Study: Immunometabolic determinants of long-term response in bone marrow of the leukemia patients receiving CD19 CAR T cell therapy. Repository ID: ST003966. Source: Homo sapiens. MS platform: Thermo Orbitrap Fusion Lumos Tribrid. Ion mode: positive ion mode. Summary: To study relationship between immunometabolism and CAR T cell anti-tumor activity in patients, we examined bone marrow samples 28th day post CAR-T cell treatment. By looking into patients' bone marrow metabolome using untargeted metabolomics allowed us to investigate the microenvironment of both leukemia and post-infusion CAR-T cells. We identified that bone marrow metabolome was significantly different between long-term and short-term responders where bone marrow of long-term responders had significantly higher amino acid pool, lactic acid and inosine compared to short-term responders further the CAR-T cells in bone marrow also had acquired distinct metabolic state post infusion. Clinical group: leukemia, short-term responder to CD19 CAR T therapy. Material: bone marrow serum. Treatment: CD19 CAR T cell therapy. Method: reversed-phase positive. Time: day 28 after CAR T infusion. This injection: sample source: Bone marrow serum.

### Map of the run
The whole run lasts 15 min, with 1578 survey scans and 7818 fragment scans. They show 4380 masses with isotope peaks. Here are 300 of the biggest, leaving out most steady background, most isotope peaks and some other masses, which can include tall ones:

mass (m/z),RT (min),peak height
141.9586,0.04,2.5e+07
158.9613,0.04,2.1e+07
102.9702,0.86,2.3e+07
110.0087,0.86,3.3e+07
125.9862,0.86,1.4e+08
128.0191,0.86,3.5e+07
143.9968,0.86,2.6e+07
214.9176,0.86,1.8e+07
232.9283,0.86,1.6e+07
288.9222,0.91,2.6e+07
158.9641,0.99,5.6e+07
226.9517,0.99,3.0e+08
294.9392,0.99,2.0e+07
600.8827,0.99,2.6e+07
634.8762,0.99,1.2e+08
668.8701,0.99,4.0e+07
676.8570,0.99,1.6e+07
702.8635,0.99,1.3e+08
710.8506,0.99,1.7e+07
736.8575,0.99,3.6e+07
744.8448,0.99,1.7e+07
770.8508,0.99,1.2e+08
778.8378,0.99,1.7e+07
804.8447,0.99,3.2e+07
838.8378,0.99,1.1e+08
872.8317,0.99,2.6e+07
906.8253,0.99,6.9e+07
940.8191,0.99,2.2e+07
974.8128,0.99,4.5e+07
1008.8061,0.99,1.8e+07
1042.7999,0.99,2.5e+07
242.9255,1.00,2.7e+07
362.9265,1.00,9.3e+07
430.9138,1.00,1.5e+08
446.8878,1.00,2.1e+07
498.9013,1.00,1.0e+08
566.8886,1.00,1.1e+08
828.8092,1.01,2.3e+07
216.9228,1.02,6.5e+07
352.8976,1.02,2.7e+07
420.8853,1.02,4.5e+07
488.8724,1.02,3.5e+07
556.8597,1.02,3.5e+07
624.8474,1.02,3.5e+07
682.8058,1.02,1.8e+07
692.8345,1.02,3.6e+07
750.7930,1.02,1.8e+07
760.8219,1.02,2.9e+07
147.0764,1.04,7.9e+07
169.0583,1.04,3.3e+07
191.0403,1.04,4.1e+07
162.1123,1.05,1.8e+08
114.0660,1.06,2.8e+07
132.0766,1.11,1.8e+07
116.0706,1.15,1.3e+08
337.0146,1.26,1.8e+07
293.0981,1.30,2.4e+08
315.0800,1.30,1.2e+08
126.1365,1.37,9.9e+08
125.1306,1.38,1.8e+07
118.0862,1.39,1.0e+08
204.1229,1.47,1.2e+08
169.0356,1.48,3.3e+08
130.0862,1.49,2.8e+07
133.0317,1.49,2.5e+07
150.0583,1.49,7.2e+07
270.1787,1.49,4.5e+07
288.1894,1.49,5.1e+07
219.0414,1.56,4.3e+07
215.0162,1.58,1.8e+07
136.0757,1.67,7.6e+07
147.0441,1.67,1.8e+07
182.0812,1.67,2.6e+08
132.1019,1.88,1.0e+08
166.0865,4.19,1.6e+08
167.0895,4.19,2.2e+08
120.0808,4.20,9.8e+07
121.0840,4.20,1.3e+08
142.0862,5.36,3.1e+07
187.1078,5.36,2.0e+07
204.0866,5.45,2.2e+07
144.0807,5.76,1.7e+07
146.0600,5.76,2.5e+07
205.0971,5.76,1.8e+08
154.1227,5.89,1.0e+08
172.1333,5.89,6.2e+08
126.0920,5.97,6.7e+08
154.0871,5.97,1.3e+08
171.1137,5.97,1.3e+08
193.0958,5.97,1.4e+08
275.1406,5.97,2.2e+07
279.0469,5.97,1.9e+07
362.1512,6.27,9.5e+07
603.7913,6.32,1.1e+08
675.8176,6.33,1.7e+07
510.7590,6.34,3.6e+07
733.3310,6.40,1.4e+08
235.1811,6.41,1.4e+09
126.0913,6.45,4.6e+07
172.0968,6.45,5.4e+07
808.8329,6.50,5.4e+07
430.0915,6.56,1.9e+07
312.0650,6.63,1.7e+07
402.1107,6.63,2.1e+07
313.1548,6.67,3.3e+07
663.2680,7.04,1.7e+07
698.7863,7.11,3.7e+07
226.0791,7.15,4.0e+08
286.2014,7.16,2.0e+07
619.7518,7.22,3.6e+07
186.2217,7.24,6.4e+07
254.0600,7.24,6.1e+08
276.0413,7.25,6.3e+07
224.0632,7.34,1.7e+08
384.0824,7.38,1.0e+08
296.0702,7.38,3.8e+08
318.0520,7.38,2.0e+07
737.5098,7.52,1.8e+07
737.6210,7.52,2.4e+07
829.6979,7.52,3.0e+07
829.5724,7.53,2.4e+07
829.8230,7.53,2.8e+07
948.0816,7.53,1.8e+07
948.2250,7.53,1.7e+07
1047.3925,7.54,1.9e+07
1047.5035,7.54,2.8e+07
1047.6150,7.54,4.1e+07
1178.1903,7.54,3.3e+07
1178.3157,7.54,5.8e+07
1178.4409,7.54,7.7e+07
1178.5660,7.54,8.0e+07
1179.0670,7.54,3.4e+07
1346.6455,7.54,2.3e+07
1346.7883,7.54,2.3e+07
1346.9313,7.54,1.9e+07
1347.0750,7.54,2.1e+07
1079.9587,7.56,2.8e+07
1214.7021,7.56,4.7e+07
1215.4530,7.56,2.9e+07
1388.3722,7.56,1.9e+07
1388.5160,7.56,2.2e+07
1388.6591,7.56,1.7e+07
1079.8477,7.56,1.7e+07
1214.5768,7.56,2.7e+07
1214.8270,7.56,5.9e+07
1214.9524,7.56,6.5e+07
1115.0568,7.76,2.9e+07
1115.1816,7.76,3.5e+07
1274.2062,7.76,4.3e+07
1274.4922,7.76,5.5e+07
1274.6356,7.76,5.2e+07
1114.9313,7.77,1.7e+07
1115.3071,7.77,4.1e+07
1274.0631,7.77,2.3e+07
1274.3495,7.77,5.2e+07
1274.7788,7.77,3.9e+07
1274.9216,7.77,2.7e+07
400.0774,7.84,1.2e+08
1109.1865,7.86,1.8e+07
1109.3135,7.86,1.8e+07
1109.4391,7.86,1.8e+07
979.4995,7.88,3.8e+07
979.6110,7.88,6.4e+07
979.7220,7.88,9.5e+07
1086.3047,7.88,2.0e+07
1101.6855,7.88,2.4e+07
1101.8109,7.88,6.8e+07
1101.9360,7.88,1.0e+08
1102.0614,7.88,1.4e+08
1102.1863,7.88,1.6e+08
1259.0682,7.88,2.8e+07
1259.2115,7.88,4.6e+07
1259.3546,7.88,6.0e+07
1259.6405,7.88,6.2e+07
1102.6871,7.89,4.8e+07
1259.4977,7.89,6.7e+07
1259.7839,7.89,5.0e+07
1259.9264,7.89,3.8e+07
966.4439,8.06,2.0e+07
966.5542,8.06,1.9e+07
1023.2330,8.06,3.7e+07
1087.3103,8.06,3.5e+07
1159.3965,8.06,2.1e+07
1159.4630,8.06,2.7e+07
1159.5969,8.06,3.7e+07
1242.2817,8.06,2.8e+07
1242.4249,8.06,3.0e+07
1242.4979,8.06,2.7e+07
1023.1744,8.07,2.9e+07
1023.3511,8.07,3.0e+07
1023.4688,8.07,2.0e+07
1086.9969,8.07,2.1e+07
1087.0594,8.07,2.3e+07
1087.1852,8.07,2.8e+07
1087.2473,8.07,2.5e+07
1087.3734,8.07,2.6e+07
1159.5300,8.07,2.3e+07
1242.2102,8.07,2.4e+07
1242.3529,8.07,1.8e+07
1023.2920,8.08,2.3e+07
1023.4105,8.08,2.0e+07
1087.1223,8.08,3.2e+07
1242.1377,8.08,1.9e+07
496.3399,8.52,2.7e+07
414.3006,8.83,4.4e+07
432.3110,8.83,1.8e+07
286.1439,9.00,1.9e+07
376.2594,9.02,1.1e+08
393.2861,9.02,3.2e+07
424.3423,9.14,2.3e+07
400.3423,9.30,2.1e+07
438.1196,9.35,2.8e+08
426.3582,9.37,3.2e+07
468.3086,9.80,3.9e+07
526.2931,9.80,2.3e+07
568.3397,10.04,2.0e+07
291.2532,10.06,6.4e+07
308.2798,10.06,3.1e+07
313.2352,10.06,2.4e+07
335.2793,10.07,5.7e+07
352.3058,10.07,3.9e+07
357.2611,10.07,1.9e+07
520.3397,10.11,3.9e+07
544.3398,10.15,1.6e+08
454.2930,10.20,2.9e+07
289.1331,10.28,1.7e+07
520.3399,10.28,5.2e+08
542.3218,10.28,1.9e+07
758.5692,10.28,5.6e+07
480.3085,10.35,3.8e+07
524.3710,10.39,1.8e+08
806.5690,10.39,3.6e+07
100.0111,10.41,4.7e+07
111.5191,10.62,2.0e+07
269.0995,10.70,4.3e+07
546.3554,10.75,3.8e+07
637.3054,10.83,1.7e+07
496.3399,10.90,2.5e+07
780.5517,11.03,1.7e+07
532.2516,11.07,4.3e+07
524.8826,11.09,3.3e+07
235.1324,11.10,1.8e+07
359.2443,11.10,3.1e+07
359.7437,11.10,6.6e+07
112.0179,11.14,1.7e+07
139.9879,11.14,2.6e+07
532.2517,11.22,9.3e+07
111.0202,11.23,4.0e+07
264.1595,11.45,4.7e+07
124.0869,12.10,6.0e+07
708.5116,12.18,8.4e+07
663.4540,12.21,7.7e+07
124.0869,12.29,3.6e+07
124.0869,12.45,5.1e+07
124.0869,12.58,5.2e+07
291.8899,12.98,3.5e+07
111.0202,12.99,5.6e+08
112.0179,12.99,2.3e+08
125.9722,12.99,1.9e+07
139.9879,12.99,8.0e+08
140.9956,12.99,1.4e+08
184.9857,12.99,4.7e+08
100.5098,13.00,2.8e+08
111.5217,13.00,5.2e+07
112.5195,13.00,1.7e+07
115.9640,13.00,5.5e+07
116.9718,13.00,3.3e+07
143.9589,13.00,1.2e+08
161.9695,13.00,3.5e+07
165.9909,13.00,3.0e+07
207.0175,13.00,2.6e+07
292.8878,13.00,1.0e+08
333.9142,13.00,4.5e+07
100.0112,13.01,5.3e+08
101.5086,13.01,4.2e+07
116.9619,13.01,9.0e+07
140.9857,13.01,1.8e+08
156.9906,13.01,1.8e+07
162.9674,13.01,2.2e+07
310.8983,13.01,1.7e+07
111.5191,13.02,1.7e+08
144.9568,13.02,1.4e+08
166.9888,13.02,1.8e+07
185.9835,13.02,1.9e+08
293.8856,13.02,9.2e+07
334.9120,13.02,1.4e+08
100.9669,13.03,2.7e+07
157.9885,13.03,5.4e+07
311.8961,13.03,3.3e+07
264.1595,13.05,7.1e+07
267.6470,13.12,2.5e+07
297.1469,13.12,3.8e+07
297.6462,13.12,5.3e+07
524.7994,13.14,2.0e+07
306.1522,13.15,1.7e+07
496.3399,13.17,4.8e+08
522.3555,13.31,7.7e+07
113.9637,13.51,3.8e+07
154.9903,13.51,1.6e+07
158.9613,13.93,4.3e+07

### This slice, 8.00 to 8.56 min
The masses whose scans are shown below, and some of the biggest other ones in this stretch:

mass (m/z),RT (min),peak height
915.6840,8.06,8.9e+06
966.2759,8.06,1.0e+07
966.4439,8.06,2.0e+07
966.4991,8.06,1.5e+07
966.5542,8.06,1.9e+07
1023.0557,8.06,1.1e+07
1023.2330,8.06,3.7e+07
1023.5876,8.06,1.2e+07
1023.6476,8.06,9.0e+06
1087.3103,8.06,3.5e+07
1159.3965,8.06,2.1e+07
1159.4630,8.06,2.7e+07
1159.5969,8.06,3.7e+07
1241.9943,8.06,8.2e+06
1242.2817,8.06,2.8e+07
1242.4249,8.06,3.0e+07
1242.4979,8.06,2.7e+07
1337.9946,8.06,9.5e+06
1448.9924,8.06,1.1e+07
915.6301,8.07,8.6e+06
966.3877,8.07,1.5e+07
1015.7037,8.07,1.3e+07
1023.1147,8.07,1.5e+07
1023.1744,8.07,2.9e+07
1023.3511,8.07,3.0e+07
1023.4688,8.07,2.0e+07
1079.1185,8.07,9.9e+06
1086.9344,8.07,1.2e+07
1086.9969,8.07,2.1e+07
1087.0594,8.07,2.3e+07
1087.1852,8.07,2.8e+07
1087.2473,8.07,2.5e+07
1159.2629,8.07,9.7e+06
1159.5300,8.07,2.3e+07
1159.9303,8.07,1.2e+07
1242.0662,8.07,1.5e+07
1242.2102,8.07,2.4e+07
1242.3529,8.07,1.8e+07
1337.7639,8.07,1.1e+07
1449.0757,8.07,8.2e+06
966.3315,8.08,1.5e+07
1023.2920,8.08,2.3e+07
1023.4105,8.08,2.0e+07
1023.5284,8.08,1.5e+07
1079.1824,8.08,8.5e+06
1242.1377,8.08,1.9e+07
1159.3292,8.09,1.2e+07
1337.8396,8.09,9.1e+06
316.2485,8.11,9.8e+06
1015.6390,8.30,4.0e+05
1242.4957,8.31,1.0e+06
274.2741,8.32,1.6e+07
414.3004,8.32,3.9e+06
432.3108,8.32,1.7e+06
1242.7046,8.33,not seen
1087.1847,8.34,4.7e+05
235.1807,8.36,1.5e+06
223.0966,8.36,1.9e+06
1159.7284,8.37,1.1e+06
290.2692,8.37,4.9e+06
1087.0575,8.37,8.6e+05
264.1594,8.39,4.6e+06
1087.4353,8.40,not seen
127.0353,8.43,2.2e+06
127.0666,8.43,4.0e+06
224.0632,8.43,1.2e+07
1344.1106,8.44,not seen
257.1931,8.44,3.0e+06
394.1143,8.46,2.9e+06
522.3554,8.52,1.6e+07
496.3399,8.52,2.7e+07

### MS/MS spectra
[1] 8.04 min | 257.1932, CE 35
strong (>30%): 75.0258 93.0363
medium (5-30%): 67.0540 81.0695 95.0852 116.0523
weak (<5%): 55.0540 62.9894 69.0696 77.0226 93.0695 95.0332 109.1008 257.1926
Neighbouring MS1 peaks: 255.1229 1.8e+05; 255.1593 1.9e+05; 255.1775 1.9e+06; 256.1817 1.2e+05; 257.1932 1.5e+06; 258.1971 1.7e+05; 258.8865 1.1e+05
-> Probably not a sample metabolite as such: aluminium adduct ion, AlC13H28NO2+.

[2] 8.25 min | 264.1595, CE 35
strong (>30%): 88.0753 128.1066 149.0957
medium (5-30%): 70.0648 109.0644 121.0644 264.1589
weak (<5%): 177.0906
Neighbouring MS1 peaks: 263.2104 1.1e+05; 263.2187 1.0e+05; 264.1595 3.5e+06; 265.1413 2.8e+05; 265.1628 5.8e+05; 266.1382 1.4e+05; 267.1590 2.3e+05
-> Assigned ions: 149.0957 C10H13O+, 128.1066 C7H14NO+, 121.0644 C8H9O+, 88.0753 C4H10NO+. Composition C15H22NO3+; not identified further. Likely class: Organooxygen compounds.

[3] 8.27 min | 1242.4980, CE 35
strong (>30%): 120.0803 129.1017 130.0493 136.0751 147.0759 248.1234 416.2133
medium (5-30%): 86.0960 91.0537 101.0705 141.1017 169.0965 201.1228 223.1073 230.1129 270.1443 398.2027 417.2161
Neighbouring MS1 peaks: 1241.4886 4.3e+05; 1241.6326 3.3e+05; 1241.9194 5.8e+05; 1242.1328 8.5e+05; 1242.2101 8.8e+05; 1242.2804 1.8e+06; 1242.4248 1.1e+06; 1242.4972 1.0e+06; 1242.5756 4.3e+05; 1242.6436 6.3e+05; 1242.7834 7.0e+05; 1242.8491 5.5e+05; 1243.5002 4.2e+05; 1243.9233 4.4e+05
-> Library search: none. No confident formula. The spectrum may be mixed.

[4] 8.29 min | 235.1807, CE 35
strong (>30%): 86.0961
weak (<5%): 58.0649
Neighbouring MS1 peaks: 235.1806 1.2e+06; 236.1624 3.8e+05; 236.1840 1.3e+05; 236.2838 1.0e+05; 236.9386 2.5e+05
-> Ion C14H23N2O+, likely [M+H]+ of C14H22N2O; structure open.

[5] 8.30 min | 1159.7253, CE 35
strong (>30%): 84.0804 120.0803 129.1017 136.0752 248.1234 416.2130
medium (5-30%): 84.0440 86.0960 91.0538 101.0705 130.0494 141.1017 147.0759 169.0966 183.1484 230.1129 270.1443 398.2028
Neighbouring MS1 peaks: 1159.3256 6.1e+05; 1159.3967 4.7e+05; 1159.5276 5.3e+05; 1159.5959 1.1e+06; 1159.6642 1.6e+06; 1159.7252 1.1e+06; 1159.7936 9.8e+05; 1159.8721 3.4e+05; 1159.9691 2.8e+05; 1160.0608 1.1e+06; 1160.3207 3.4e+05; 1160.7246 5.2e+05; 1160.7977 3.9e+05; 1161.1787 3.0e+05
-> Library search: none. No confident formula. The spectrum may be mixed.

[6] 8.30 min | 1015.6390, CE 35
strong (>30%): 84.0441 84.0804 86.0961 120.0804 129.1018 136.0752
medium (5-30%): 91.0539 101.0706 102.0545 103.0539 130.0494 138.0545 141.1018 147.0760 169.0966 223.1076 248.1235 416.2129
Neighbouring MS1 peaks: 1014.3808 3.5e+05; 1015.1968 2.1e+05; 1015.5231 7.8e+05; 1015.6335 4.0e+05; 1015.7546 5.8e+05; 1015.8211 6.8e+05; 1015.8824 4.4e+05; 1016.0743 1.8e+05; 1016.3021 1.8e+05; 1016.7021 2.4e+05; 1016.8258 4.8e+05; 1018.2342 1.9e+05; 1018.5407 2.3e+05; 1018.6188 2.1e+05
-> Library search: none. No confident formula. The spectrum may be mixed.

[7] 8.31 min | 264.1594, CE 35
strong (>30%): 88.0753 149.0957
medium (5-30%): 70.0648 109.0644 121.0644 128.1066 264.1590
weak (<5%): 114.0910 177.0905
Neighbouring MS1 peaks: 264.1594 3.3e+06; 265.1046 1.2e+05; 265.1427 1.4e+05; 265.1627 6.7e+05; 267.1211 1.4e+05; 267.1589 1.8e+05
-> Peaks explained: 149.0957 C10H13O+, 88.0753 C4H10NO+. Composition C15H22NO3+; not identified further. Likely class: Organooxygen compounds.

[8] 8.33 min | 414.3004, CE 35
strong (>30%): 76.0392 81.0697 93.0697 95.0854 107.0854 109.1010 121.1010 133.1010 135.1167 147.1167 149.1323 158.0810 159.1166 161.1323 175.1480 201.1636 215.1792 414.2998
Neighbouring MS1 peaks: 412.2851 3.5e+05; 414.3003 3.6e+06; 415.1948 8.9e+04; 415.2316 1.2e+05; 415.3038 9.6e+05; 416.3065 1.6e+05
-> Assigned product ions: 215.1792 C16H23+, 201.1636 C15H21+, 76.0392 C2H6NO2+. Composition C26H40NO3+; not identified further. Likely class: Steroids and steroid derivatives.

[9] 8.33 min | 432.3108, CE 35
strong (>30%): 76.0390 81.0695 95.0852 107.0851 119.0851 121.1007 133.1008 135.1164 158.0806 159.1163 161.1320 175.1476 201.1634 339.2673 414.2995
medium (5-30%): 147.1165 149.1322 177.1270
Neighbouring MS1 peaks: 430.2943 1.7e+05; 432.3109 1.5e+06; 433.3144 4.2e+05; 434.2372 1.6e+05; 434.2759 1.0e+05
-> Assigned ions: 414.2995 C26H40NO3+, 76.0390 C2H6NO2+. [M+H-H2O]+ of Glycoursodeoxycholic acid (C26H43NO5); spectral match. CC(CCC(=O)NCC(=O)O)C1CCC2C3C(O)CC4CC(O)CCC4(C)C3CCC12C. Compound class: Steroids and steroid derivatives.

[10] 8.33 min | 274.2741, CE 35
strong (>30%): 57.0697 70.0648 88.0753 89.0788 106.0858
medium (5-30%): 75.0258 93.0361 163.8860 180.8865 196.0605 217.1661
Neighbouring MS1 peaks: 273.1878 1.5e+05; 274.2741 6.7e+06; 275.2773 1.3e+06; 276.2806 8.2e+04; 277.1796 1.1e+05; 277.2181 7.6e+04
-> Composition C16H36NO2+; not identified further.

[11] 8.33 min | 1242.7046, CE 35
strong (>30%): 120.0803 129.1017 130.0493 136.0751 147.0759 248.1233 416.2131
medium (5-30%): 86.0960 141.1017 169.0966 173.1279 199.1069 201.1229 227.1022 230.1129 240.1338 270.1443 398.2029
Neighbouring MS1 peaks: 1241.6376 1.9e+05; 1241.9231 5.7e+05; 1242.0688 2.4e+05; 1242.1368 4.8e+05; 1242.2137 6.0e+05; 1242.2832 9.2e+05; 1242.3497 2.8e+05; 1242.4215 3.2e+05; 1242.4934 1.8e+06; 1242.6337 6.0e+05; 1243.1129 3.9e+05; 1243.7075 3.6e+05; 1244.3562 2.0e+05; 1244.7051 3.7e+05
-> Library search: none. No confident formula.

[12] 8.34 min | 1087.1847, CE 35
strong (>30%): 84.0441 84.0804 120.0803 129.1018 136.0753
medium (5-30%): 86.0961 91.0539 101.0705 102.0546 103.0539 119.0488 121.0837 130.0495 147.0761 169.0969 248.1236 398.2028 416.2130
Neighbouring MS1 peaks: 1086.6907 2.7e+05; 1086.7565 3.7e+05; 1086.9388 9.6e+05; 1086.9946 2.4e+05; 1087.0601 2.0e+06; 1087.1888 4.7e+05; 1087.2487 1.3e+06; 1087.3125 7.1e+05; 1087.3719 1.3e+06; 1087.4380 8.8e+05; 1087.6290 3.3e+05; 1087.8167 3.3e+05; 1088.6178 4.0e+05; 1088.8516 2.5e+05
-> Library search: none. No confident formula. The spectrum may be mixed.

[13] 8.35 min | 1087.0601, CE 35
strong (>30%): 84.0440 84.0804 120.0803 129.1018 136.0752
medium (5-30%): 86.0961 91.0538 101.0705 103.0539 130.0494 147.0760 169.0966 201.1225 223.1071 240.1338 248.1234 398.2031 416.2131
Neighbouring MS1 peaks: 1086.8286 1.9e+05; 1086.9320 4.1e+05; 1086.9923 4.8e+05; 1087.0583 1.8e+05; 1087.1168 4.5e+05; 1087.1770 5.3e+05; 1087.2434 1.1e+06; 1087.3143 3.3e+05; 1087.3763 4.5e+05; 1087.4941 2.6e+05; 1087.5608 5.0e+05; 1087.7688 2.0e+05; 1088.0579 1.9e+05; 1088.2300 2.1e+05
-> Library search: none. No confident formula. The spectrum may be mixed.

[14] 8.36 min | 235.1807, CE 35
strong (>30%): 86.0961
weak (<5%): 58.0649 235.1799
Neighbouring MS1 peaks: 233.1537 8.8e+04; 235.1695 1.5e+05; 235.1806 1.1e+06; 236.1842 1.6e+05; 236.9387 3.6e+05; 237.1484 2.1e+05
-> Ion C14H23N2O+, likely [M+H]+ of C14H22N2O; structure open.

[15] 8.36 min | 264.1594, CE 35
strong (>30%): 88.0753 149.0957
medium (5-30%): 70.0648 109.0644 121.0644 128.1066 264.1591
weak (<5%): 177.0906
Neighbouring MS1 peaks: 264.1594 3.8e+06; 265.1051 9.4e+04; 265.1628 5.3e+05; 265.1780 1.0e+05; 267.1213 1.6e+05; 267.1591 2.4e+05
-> Peaks explained: 149.0957 C10H13O+, 128.1066 C7H14NO+, 121.0644 C8H9O+, 109.0644 C7H9O+, 88.0753 C4H10NO+, 70.0648 C4H8N+. Composition C15H22NO3+; not identified further. Likely class: Organooxygen compounds.

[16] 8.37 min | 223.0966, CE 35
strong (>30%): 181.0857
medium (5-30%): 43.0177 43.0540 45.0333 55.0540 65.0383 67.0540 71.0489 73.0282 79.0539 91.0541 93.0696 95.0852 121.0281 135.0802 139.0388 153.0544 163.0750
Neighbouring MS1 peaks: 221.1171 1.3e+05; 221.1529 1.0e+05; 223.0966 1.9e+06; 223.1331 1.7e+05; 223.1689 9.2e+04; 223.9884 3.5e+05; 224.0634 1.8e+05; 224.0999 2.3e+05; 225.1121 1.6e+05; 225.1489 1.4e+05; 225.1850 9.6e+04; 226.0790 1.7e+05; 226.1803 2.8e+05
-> Fragment formulas: 181.0857 C10H13O3+, 139.0388 C7H7O3+. Composition C12H15O4+; not identified further.

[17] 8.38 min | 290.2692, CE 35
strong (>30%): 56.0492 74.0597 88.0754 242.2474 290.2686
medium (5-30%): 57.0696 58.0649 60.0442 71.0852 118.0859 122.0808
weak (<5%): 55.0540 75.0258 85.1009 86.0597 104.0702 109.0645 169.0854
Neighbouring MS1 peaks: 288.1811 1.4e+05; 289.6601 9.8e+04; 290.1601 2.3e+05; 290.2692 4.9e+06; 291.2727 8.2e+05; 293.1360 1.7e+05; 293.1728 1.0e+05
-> Fragments: 242.2474 C15H32NO+, 88.0754 C4H10NO+. Composition C16H36NO3+; not identified further. Likely class: Organonitrogen compounds.

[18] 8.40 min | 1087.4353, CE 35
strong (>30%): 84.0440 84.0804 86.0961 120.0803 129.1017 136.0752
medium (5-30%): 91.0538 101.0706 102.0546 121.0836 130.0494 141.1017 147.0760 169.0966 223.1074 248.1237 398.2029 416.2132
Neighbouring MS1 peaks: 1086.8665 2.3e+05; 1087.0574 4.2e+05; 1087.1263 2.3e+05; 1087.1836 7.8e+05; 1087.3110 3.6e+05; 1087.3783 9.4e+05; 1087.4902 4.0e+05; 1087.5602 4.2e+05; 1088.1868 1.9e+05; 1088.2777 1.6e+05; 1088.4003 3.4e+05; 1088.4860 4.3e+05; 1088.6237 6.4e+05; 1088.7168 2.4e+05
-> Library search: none. No confident formula.

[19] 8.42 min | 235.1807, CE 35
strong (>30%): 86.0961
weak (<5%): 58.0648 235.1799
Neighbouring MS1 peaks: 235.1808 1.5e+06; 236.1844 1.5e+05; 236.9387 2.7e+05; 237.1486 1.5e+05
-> Ion C14H23N2O+, likely [M+H]+ of C14H22N2O; structure open.

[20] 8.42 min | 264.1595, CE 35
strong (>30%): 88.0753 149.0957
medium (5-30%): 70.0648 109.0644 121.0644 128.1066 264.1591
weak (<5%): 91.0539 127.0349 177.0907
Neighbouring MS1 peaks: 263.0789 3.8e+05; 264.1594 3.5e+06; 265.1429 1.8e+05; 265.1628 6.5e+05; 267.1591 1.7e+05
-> Assigned ions: 149.0957 C10H13O+, 88.0753 C4H10NO+. Composition C15H22NO3+; not identified further. Likely class: Organooxygen compounds.

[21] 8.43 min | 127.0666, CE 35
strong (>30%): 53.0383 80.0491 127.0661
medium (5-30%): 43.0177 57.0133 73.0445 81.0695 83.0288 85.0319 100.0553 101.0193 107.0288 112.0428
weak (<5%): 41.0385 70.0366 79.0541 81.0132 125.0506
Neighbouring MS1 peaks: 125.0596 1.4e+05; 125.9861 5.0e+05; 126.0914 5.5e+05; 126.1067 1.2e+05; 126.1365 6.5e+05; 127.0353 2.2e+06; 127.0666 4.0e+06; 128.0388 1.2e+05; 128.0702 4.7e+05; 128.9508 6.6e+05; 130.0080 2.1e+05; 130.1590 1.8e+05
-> Fragment formulas: 100.0553 C5H7FN+, 83.0288 C5H4F+, 80.0491 C5H6N+, 73.0445 C4H6F+, 57.0133 C3H2F+, 53.0383 C4H5+. The ion is best explained as C6H8FN2+.

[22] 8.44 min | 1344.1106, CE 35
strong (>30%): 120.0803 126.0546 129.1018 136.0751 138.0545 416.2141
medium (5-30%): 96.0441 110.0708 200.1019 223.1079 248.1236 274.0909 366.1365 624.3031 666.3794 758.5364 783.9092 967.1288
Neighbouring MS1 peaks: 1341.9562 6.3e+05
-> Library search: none. No confident formula.

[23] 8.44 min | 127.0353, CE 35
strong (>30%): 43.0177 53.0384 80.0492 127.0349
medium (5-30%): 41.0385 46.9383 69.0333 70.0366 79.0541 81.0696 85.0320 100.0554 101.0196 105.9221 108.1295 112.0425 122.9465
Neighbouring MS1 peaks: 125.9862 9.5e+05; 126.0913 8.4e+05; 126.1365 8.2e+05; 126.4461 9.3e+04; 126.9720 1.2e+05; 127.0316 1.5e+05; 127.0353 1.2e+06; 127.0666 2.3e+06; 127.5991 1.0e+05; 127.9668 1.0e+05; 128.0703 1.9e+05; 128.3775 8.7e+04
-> Best ion formula, uncertain: C7H5F2+. May be an in-source fragment. The spectrum may be mixed.

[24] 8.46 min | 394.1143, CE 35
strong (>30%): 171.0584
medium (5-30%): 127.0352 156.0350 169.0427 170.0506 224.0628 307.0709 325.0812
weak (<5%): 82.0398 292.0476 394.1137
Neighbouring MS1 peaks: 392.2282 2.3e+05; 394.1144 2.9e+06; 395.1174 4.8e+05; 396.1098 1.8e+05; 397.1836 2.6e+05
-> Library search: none. No confident formula.

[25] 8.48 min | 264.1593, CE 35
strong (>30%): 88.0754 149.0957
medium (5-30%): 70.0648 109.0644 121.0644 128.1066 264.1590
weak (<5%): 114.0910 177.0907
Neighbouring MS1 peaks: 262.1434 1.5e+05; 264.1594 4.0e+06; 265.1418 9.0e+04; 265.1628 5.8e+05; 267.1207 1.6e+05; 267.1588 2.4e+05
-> Peaks explained: 149.0957 C10H13O+, 128.1066 C7H14NO+, 121.0644 C8H9O+, 109.0644 C7H9O+, 88.0754 C4H10NO+, 70.0648 C4H8N+. Composition C15H22NO3+; not identified further. Likely class: Organooxygen compounds.

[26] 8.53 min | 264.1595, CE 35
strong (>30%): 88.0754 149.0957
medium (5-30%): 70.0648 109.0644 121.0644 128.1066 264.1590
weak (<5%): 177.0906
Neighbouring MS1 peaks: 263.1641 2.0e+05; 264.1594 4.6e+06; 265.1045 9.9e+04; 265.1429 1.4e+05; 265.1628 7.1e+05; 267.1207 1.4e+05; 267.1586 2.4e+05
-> Assigned ions: 149.0957 C10H13O+, 128.1066 C7H14NO+, 88.0754 C4H10NO+. Composition C15H22NO3+; not identified further. Likely class: Organooxygen compounds.

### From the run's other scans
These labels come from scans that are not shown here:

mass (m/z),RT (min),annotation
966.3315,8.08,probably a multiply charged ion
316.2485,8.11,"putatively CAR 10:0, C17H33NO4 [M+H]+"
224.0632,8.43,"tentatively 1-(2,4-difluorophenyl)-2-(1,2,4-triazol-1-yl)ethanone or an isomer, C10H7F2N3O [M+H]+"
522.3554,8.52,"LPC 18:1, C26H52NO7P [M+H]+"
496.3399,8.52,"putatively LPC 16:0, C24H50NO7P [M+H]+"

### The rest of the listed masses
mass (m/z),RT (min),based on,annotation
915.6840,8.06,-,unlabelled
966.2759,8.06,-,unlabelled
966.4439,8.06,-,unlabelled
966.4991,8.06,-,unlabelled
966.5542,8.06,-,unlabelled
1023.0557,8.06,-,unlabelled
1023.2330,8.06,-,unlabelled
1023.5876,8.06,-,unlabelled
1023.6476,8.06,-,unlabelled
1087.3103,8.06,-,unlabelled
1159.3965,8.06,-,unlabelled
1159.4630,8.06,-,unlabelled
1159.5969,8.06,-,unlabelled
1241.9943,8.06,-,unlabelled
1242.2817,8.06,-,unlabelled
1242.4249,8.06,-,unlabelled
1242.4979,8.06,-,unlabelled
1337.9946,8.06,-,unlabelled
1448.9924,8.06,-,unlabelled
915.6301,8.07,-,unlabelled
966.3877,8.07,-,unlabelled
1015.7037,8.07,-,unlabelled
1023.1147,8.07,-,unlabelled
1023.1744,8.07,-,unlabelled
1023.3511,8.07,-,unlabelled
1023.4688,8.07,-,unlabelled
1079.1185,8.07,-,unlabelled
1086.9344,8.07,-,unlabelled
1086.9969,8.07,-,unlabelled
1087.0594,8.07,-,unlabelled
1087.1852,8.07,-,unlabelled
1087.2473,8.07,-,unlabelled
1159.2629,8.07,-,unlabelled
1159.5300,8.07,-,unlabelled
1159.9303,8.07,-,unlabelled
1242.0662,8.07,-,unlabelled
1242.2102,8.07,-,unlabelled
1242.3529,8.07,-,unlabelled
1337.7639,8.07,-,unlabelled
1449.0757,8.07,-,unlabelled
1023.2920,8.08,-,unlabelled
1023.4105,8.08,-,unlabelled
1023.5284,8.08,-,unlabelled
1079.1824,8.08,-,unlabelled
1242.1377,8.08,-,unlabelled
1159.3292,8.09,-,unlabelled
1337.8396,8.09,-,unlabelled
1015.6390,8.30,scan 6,unlabelled
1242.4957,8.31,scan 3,unlabelled
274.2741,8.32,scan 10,C16H36NO2+
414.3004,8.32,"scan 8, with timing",probably [M+H-2H2O]+ of the molecule that gives 432.3108 (putatively Glycoursodeoxycholic acid)
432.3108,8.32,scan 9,"putatively Glycoursodeoxycholic acid, C26H43NO5 [M+H-H2O]+"
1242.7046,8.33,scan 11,unlabelled
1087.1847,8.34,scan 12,unlabelled
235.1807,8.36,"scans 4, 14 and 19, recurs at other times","probably C14H22N2O [M+H]+ (perhaps background, or a peak's tail)"
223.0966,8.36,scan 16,C12H15O4+
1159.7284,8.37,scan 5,unlabelled
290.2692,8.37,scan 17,C16H36NO3+
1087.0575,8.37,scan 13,unlabelled
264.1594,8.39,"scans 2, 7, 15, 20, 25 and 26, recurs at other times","C15H22NO3+ (perhaps background, or a peak's tail)"
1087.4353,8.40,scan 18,unlabelled
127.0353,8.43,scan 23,tentatively C7H5F2+ (the spectrum may be mixed)
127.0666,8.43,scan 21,C6H8FN2+
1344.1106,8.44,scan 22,unlabelled
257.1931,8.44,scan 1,probably an aluminium adduct ion
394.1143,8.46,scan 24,unlabelled

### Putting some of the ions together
- At 8.32 min, 2 masses probably come from one molecule, putatively Glycoursodeoxycholic acid (C26H43NO5): 432.3108 [M+H-H2O]+ and 414.3004 [M+H-2H2O]+.